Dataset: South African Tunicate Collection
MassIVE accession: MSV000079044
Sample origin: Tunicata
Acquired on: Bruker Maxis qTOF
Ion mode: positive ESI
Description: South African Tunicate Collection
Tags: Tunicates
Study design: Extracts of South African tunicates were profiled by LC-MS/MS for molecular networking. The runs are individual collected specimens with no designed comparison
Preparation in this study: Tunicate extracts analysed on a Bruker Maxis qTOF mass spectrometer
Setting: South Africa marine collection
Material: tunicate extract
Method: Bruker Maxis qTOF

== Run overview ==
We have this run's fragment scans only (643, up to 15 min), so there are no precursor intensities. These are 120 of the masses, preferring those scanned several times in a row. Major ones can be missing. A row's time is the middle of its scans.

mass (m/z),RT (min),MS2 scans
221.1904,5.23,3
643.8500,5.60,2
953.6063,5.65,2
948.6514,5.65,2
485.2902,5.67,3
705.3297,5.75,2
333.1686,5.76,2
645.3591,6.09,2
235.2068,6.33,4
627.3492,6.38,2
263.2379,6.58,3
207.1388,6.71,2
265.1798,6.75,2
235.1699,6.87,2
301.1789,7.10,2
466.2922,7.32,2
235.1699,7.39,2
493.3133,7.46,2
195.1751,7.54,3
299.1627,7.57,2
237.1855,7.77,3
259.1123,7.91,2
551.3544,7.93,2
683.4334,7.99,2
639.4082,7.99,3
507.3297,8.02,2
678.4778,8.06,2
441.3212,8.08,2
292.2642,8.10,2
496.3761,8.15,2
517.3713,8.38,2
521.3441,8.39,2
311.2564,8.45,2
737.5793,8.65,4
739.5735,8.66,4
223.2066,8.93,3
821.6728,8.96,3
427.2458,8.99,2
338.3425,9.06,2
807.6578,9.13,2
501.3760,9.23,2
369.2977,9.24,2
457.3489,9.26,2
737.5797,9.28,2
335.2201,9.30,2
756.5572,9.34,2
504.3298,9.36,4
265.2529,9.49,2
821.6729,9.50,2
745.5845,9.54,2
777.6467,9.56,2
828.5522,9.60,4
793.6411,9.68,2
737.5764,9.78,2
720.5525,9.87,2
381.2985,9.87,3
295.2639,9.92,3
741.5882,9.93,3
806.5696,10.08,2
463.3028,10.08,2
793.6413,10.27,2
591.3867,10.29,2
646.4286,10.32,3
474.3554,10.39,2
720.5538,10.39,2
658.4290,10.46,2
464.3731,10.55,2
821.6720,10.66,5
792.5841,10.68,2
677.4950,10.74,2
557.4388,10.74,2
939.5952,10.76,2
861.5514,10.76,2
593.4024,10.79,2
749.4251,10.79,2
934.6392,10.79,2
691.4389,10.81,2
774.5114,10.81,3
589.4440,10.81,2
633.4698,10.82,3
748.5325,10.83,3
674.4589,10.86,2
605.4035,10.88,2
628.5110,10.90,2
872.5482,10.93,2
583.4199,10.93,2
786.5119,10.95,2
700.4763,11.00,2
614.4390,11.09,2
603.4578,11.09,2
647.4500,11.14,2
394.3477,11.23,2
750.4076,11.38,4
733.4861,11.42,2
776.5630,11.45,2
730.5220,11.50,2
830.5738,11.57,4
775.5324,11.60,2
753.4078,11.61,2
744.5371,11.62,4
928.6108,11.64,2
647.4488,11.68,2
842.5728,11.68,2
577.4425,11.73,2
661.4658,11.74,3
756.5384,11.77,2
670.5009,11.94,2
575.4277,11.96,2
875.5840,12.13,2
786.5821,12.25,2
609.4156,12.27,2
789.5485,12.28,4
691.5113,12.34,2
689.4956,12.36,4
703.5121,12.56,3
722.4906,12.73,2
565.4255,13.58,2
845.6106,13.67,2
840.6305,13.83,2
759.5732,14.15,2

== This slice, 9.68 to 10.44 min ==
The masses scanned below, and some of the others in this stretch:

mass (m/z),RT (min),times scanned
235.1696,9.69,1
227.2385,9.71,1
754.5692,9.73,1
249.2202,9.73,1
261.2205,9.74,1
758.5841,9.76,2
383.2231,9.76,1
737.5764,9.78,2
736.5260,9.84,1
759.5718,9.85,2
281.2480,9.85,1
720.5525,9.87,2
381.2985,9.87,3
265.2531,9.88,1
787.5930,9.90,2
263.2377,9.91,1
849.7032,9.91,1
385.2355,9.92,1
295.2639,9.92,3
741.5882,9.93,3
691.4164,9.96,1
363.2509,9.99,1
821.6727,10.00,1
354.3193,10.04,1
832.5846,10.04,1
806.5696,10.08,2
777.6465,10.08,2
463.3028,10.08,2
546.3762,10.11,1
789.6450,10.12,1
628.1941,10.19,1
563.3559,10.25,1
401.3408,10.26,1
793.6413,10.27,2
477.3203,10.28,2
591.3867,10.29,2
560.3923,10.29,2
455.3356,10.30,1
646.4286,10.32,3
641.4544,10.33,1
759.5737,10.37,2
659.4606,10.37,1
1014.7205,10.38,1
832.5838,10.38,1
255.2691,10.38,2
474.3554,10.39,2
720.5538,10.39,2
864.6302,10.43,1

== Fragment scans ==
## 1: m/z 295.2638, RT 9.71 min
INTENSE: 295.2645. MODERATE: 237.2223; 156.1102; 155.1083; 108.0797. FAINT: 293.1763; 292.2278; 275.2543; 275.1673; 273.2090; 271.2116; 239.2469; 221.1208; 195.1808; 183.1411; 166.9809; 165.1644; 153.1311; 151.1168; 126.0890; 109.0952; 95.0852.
Tentative composition C19H35O2+.

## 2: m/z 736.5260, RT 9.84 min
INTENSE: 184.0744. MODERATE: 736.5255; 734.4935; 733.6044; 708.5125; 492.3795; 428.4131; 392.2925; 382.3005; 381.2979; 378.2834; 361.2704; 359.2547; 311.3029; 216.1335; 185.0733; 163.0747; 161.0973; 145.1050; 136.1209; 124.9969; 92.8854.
Lipid: PC O-34:6 (C42H74NO7P, [M+H]+).
Fragment ions: m/z 736.5255 precursor | m/z 492.3795 C26H55NO5P+ | m/z 428.4131 C26H54NO3+ | m/z 381.2979 C23H41O4+ | m/z 184.0744 C5H15NO4P+ | m/z 163.0747 C10H11O2+ | m/z 161.0973 C11H13O+

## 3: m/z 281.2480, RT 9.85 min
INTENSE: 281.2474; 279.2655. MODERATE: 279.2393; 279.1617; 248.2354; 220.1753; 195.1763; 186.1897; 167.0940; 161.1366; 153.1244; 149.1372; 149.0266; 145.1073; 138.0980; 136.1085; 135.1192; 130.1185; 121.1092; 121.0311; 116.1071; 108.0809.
Formula: undetermined. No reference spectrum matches.

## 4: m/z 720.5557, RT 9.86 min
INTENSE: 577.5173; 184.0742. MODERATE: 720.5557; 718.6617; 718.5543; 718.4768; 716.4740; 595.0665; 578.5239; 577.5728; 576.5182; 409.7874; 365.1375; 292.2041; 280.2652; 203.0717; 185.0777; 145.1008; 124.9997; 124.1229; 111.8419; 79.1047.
Tentative composition C39H79NO8P+. Confidence 0.89. Likely class: Glycerophospholipids.
Fragment ions: m/z 720.5557 precursor | m/z 578.5239 C33H73NO4P+ (C6H6O4 lost) | m/z 577.5173 C37H69O4+ | m/z 280.2652 C18H34NO+ | m/z 203.0717 C12H11O3+ | m/z 184.0742 C5H15NO4P+ | m/z 145.1008 C11H13+ | m/z 124.9997 C2H6O4P+

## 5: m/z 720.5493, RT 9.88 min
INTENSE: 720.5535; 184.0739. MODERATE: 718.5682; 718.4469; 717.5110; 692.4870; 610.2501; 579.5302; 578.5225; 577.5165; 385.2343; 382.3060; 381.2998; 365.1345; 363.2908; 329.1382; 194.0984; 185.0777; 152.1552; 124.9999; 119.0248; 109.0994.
Tentative composition C39H79NO8P+. Confidence 0.75.
Fragment ions: m/z 720.5535 precursor | m/z 385.2343 C17H38O7P+ | m/z 382.3060 C19H45NO4P+ | m/z 381.2998 C23H41O4+ | m/z 363.2908 C23H39O3+ | m/z 194.0984 C14H12N+ | m/z 184.0739 C5H15NO4P+ | m/z 124.9999 C2H6O4P+

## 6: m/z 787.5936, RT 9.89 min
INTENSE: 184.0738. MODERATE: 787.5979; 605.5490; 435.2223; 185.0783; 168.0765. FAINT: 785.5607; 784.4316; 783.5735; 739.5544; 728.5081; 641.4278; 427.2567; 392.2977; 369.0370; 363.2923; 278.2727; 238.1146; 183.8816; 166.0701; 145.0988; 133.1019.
Tentative composition C43H84N2O8P+.
Fragment ions: m/z 787.5979 precursor | m/z 184.0738 C5H15NO4P+ | m/z 166.0701 C5H12NO5+ | m/z 133.1019 C10H13+

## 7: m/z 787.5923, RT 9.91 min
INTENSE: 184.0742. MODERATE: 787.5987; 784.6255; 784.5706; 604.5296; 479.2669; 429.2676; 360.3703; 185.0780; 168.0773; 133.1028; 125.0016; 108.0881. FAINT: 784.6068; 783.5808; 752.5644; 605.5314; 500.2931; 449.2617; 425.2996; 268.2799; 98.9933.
Tentative composition C43H84N2O8P+.
Fragment ions: m/z 787.5987 precursor | m/z 752.5644 C43H79NO7P+ (H2O + NH3 lost) | m/z 604.5296 C38H70NO4+ (C5H14NO4P lost) | m/z 184.0742 C5H15NO4P+

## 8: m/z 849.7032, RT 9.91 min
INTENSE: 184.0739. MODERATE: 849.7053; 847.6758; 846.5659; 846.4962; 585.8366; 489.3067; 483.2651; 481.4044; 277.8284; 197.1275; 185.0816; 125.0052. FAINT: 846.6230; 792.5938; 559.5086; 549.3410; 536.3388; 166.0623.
Tentative composition C47H98N2O8P+. Confidence 0.79.
Fragment ions: m/z 849.7053 precursor | m/z 559.5086 C32H67N2O5+ | m/z 481.4044 C26H58O5P+ | m/z 197.1275 C10H17N2O2+ | m/z 185.0816 C9H13O4+ | m/z 184.0739 C5H15NO4P+ | m/z 166.0623 C5H13NO3P+

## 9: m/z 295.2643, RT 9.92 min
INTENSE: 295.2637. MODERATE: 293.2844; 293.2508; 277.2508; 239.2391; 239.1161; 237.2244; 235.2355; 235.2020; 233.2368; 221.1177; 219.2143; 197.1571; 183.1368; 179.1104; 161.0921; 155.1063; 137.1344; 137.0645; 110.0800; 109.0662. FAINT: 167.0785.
Tentative composition C19H35O2+.

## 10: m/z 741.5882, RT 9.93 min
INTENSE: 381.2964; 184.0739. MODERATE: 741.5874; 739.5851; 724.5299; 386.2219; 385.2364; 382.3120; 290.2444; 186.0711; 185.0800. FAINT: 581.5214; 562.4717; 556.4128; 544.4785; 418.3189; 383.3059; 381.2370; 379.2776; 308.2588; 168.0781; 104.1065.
Tentative composition C42H82N2O6P+. Confidence 0.79.
Fragment ions: m/z 556.4128 C31H59NO5P+ (C11H23NO lost) | m/z 308.2588 C19H34NO2+ | m/z 184.0739 C5H15NO4P+ | m/z 104.1065 C5H14NO+

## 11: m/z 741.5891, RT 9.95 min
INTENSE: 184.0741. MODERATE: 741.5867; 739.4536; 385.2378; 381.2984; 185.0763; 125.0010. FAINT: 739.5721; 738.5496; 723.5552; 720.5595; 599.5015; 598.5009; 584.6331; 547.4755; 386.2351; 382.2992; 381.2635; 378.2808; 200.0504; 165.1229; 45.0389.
Tentative composition C42H82N2O6P+. Confidence 0.81. Likely class: Sphingolipids.
Fragment ions: m/z 741.5867 precursor | m/z 184.0741 C5H15NO4P+ | m/z 125.0010 C2H6O4P+

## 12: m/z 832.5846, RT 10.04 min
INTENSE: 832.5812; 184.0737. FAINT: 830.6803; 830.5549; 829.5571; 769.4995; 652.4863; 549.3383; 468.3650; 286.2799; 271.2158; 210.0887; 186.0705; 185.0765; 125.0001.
[M+H]+ of PC 40:7, C48H82NO8P (rule-based lipid annotation).
Fragment ions: m/z 832.5812 precursor | m/z 184.0737 C5H15NO4P+

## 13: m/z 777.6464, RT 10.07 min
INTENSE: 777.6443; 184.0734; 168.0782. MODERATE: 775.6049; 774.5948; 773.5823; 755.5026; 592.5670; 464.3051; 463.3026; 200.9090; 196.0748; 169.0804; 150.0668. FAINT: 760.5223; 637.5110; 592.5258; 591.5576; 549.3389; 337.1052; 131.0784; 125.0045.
Tentative composition C43H90N2O7P+. A better scan would help confirm this. Confidence 0.74.
Fragment ions: m/z 777.6443 precursor | m/z 592.5670 C38H74NO3+ | m/z 591.5576 C34H76N2O3P+ (C9H14O4 lost) | m/z 184.0734 C5H15NO4P+ | m/z 168.0782 C5H15NO3P+

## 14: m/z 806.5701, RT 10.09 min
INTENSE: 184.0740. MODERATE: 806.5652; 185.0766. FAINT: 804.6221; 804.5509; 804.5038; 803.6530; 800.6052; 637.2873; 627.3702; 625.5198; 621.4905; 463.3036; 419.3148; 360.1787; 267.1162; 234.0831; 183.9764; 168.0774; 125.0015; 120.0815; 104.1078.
PC 38:6, C46H80NO8P, [M+H]+; phosphatidylcholine by its class-specific fragments.
Fragment ions: m/z 806.5652 precursor | m/z 184.0740 C5H15NO4P+

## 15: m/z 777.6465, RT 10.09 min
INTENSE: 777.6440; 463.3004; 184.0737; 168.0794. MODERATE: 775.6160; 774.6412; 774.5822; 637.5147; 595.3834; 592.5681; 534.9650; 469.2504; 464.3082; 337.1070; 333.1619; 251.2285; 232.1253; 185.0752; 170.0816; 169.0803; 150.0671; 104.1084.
Tentative composition C43H90N2O7P+. Confidence 0.75.
Fragment ions: m/z 777.6440 precursor | m/z 637.5147 C35H74O7P+ (C8H16N2 lost) | m/z 592.5681 C38H74NO3+ | m/z 184.0737 C5H15NO4P+ | m/z 168.0794 C5H15NO3P+ | m/z 104.1084 C5H14NO+

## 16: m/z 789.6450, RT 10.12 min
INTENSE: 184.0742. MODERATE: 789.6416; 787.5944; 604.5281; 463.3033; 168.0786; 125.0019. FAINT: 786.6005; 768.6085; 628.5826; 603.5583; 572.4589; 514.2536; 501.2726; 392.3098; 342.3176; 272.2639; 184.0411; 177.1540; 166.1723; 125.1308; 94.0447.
Tentative composition C44H90N2O7P+. Confidence 0.75.
Fragment ions: m/z 789.6416 precursor | m/z 184.0742 C5H15NO4P+ | m/z 168.0786 C5H15NO3P+

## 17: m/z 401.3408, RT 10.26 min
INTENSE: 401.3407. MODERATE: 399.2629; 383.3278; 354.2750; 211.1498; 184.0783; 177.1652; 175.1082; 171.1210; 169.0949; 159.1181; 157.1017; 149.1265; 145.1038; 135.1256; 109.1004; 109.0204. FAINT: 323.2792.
Ion C27H45O2+, likely [M+H]+ of C27H44O2; structure open.

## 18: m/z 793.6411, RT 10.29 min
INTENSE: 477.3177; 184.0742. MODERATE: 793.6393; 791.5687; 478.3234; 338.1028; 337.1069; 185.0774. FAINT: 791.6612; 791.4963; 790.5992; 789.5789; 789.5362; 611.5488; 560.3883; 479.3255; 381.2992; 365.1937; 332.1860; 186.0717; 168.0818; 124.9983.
Tentative composition C43H90N2O8P+. Confidence 0.65.
Fragment ions: m/z 793.6393 precursor | m/z 184.0742 C5H15NO4P+

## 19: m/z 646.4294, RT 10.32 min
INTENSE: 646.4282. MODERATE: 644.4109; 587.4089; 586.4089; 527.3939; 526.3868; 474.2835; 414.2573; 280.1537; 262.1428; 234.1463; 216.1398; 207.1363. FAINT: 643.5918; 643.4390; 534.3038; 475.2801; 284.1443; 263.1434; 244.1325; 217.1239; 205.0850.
Ion C35H61NNaO8+, likely [M+Na]+ of C35H61NO8; structure open. A better scan would help confirm this. Confidence 0.70.
Fragment ions: m/z 646.4282 precursor | m/z 586.4089 C33H57NNaO6+ (C2H4O2 lost) | m/z 534.3038 C27H45NNaO8+ (C8H16 lost) | m/z 474.2835 C25H41NNaO6+ (C10H20O2 lost) | m/z 284.1443 C21H18N+ | m/z 234.1463 C12H21NNaO2+ | m/z 217.1239 C14H17O2+ | m/z 216.1398 C14H18NO+ | m/z 207.1363 C11H20NaO2+

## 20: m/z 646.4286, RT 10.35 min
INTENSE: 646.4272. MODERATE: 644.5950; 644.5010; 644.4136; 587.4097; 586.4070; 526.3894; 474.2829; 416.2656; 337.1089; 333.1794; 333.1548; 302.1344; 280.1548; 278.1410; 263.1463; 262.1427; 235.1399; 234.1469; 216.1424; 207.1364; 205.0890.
Ion C35H61NNaO8+, likely [M+Na]+ of C35H61NO8; structure open. A better scan would help confirm this. Confidence 0.71.
Fragment ions: m/z 646.4272 precursor | m/z 586.4070 C33H57NNaO6+ (C2H4O2 lost) | m/z 474.2829 C25H41NNaO6+ (C10H20O2 lost) | m/z 278.1410 C15H20NO4+ | m/z 234.1469 C12H21NNaO2+ | m/z 207.1364 C11H20NaO2+

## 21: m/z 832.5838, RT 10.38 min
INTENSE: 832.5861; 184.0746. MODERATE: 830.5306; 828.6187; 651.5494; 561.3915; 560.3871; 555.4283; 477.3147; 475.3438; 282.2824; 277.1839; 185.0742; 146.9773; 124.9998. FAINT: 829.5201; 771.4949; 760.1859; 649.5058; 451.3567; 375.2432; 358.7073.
Ion C48H83NO8P+, likely [M+H]+ of C48H82NO8P; structure open. Confidence 0.93.
Fragment ions: m/z 832.5861 precursor | m/z 561.3915 C30H58O7P+ | m/z 560.3871 C33H55NO4P+ | m/z 477.3147 C28H46O4P+ | m/z 475.3438 C29H47O5+ | m/z 124.9998 C2H6O4P+

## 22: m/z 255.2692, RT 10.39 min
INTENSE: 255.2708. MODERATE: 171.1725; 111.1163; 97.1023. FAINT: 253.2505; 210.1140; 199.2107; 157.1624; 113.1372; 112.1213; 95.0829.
Tentative composition C17H35O+.

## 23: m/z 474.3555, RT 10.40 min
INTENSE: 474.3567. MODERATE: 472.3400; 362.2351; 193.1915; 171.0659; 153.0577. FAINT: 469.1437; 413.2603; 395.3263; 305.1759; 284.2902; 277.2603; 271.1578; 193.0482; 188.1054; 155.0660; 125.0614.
Tentative composition C29H48NO4+. A better scan would help confirm this. Confidence 0.75.
Fragment ions: m/z 474.3567 precursor | m/z 362.2351 C21H32NO4+ (C8H16 lost) | m/z 305.1759 C18H25O4+ (C11H23N lost) | m/z 171.0659 C8H11O4+

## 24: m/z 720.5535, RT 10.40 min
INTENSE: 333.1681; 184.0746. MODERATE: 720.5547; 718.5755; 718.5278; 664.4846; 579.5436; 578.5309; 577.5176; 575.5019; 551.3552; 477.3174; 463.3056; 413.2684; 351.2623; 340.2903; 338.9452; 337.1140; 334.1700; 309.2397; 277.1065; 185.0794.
[M+H]+ of PC 31:0, C39H78NO8P (rule-based lipid annotation).
Fragment ions: m/z 720.5547 precursor | m/z 578.5309 C33H73NO4P+ (C6H6O4 lost) | m/z 577.5176 C37H69O4+ | m/z 575.5019 C37H67O4+ | m/z 413.2684 C19H42O7P+

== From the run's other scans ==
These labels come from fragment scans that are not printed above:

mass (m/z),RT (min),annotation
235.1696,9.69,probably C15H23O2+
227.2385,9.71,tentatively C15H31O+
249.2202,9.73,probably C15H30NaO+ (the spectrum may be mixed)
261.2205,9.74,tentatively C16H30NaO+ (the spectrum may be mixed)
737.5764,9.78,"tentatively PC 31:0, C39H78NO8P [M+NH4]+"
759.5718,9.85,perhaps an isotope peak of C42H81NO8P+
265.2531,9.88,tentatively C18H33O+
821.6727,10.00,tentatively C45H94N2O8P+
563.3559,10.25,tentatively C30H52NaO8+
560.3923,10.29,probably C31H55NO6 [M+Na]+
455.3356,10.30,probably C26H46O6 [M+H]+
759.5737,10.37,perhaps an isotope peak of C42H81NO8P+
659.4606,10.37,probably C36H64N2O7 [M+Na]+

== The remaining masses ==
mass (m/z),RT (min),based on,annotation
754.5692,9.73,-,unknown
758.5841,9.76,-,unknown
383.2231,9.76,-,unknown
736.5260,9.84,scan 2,"PC O-34:6, C42H74NO7P [M+H]+"
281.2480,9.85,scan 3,unknown
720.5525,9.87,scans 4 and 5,tentatively C39H79NO8P+
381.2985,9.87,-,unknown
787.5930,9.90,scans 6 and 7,tentatively C43H84N2O8P+
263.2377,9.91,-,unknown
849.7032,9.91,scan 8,tentatively C47H98N2O8P+
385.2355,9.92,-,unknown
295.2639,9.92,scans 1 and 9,tentatively C19H35O2+
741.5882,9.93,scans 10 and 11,tentatively C42H82N2O6P+
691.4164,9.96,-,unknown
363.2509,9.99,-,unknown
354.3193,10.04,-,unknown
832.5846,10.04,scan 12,"PC 40:7, C48H82NO8P [M+H]+"
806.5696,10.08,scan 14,"PC 38:6, C46H80NO8P [M+H]+"
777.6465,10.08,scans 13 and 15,tentatively C43H90N2O7P+
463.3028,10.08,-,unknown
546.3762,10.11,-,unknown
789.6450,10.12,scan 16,tentatively C44H90N2O7P+
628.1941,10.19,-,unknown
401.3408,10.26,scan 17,probably C27H44O2 [M+H]+
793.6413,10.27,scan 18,tentatively C43H90N2O8P+
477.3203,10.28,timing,probably [M+Na]+ of the molecule that gives 455.3356 (C26H46O6)
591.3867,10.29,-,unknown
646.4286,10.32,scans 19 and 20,probably C35H61NO8 [M+Na]+
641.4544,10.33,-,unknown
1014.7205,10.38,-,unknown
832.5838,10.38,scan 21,probably C48H82NO8P [M+H]+
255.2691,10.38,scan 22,tentatively C17H35O+
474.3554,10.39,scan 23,tentatively C29H48NO4+
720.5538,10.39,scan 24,"PC 31:0, C39H78NO8P [M+H]+"
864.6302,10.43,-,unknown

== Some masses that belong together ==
- At 10.30 min, 2 masses probably come from one molecule, C26H46O6: 455.3356 [M+H]+ and 477.3203 [M+Na]+.